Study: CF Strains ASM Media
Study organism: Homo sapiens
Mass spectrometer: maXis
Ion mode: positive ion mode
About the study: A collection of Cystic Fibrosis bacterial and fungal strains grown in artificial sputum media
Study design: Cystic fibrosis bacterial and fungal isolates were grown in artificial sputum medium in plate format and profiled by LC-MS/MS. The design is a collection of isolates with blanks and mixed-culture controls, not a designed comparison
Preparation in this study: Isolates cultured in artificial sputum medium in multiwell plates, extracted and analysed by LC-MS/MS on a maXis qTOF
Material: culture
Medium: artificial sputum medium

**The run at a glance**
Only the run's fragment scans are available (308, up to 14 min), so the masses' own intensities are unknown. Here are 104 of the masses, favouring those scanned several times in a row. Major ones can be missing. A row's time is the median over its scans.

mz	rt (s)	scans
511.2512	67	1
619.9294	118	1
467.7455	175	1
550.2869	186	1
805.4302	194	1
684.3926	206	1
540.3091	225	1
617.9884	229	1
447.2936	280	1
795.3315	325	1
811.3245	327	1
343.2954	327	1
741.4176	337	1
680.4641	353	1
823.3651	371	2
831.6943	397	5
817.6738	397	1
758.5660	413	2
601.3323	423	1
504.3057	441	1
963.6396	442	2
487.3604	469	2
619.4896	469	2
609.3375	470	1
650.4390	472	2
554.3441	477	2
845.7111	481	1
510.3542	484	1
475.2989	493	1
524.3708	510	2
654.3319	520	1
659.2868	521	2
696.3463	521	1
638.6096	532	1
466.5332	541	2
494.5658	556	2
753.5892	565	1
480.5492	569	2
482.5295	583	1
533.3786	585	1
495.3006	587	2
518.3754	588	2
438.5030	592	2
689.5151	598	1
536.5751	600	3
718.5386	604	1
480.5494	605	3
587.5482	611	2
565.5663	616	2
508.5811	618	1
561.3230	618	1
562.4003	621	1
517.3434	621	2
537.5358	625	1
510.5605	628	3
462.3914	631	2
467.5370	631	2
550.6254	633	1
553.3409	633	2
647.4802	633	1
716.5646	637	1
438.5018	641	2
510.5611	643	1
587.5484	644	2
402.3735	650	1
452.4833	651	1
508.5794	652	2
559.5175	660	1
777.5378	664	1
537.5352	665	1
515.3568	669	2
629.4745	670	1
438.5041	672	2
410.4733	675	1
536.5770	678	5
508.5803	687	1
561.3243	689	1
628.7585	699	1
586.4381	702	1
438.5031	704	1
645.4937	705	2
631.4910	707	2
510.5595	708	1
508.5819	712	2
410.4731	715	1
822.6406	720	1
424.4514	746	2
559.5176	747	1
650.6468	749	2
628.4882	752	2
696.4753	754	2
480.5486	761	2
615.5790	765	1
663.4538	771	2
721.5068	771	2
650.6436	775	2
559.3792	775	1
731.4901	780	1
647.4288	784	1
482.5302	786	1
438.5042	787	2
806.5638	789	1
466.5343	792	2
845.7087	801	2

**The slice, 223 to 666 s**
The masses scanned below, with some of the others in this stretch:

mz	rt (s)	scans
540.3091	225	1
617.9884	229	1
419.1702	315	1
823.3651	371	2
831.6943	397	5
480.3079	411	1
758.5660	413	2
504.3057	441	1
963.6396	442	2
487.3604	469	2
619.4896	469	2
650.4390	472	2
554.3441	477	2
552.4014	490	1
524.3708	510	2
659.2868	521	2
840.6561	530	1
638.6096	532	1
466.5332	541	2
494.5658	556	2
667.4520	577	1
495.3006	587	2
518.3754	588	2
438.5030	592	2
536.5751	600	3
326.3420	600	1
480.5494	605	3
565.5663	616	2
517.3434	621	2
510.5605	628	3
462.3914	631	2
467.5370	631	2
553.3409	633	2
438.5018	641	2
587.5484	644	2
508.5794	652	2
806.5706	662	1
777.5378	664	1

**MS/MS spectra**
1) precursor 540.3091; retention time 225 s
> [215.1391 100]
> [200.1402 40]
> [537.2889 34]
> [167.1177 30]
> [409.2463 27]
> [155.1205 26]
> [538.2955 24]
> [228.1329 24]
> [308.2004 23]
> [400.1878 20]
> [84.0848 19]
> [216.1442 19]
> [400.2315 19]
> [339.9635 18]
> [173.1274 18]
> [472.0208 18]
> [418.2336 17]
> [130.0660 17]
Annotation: Small ions: 130.0660 C9H8N+. Possible markers: 130.0660 (indole methylene).

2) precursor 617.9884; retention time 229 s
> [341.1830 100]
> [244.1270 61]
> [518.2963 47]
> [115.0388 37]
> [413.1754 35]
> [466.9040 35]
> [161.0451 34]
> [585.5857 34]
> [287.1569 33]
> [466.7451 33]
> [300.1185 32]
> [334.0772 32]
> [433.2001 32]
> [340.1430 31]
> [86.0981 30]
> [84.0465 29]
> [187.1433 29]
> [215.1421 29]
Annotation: Small ions: 115.0388 C5H7O3+.

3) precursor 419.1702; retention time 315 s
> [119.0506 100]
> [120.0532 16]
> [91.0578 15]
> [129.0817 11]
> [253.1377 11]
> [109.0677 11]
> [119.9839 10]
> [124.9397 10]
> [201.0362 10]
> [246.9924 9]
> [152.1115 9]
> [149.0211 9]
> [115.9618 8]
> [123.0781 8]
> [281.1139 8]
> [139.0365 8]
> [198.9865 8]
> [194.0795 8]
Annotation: Likely formula C22H26O8 ([M+H]+, ion C22H27O8+).
Peaks:
119.0506: C8H7O+

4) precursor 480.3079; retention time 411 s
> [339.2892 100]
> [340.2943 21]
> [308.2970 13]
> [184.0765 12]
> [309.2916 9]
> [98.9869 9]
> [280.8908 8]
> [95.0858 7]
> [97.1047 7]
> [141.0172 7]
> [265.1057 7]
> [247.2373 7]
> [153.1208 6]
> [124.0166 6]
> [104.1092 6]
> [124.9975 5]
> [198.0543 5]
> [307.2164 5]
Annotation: Ion formula C23H47NO7P+; adduct and structure open. Class: Glycerophospholipids.
Peaks:
95.0858: C7H11+
124.0166: C2H7NO3P+
141.0172: C6H5O4+
184.0765: C12H10NO+
308.2970: C20H38NO+
339.2892: C21H39O3+

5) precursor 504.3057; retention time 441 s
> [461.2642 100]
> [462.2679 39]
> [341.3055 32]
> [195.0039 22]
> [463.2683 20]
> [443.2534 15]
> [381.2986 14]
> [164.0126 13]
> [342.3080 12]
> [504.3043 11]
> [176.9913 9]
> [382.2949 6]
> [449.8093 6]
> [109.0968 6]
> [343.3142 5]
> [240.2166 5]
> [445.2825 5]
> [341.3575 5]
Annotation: Ion formula C23H48NNaO7P+; adduct and structure open. Class: Glycerophospholipids.
Peaks:
176.9913: C3H7NaO5P+
341.3055: C21H41O3+
381.2986: C21H42NaO4+
443.2534: C21H41NaO6P+ (C2H7NO lost)
461.2642: C21H43NaO7P+ (C2H5N lost)
504.3043: precursor

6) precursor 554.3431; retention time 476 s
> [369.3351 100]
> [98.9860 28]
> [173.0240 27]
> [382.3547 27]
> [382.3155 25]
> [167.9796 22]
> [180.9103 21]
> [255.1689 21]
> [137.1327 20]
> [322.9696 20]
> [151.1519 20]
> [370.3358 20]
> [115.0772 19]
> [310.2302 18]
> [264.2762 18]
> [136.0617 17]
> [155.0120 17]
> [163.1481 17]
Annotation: Tentative composition C26H53NO9P+. A better scan would help confirm this.

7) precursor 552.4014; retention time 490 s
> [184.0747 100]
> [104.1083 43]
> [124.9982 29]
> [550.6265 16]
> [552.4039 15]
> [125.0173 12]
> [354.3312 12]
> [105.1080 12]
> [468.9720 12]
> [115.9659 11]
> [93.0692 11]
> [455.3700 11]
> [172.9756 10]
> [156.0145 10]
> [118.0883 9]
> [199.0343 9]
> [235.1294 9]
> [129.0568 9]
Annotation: Lipid: LPC 20:0 (C28H58NO7P, [M+H]+).
Peaks:
93.0692: C7H9+
104.1083: C5H14NO+
552.4039: precursor

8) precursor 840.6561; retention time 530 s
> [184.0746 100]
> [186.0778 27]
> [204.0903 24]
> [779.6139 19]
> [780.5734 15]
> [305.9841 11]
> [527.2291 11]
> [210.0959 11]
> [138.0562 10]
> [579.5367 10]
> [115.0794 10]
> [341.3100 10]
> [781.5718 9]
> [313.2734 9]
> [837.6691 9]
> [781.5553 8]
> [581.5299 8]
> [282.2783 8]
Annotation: Small ions: 138.0562 C7H8NO2+.

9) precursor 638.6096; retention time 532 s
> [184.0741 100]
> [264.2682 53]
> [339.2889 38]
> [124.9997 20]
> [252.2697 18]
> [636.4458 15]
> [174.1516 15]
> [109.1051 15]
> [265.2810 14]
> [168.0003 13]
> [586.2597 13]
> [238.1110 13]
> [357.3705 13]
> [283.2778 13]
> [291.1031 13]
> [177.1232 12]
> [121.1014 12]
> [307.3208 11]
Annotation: Tentative formulas, best first: C40H80NO4+ 0.71. If C40H80NO4+: fragment formulas: 357.3705 C23H49O2+, 339.2889 C21H39O3+, 264.2682 C18H34N+, 252.2697 C17H34N+, 121.1014 C9H13+.

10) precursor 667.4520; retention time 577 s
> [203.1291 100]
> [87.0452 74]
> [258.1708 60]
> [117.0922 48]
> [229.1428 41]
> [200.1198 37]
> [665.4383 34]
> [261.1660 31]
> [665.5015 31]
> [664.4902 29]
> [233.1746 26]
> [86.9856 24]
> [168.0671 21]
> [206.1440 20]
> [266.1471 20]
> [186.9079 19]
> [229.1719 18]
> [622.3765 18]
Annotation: Small ions: 117.0922 C6H13O2+, 87.0452 C4H7O2+.

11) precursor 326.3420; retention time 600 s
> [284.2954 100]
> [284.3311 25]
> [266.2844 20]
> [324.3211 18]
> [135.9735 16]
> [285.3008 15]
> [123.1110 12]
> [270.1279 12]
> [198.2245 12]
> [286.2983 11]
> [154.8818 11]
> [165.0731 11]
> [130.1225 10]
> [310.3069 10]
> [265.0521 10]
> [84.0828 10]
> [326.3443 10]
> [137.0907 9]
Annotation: Ion formula C21H44NO+; adduct and structure open.
Peaks:
130.1225: C7H16NO+
266.2844: C18H36N+ (C3H8O lost)
284.2954: C18H38NO+ (C3H6 lost)
284.3311: C19H42N+ (C2H2O lost)
326.3443: precursor
Structure candidates for C21H43NO [M+H]+, most likely first:
N-propyloctadecanamide, CCCCCCCCCCCCCCCCCC(=O)NCCC (0.19)
none of these (0.81)

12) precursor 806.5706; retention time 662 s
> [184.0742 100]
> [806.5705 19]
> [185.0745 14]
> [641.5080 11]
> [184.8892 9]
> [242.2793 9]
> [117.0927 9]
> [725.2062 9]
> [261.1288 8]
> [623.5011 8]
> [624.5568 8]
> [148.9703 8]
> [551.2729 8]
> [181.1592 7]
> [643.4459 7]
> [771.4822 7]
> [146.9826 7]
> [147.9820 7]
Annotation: Likely formula C46H80NO8P ([M+H]+, ion C46H81NO8P+). Class: Glycerophospholipids.
Peaks:
181.1592: C12H21O+
261.1288: C19H17O+
551.2729: C29H44O8P+
624.5568: C38H74NO5+
643.4459: C39H64O5P+
806.5705: precursor

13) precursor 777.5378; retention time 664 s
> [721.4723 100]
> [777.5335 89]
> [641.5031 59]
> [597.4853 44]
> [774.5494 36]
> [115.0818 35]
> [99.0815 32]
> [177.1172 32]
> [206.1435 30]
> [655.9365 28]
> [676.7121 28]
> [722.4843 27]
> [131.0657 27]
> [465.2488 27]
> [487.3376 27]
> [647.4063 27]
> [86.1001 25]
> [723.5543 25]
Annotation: Mass differences fit C4H8 to 721.4723. Small ions: 99.0815 C6H11O+.

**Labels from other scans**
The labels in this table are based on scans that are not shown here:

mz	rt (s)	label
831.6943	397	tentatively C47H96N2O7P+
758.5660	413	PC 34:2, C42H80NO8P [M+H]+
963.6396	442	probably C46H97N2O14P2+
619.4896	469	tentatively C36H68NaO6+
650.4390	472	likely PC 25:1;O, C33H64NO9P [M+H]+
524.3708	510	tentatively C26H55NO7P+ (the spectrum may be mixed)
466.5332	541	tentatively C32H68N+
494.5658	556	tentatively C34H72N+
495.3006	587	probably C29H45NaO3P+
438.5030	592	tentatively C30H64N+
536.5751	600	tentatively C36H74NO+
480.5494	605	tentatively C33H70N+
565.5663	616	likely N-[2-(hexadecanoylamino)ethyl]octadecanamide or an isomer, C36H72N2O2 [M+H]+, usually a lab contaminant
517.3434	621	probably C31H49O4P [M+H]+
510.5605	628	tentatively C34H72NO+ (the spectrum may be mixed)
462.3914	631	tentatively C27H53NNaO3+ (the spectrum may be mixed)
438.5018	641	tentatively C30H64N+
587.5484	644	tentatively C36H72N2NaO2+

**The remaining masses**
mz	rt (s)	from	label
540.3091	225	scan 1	unknown
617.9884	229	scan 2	unknown
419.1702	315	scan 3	probably C22H26O8 [M+H]+
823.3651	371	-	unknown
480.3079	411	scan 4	C23H47NO7P+
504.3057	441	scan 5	C23H48NNaO7P+
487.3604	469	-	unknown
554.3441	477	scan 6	tentatively C26H53NO9P+
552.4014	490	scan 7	LPC 20:0, C28H58NO7P [M+H]+
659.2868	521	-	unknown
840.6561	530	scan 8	unknown
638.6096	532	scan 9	unknown
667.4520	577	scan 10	unknown
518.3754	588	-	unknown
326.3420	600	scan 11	C21H44NO+
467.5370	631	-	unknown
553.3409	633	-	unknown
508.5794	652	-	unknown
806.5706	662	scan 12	probably C46H80NO8P [M+H]+
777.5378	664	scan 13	unknown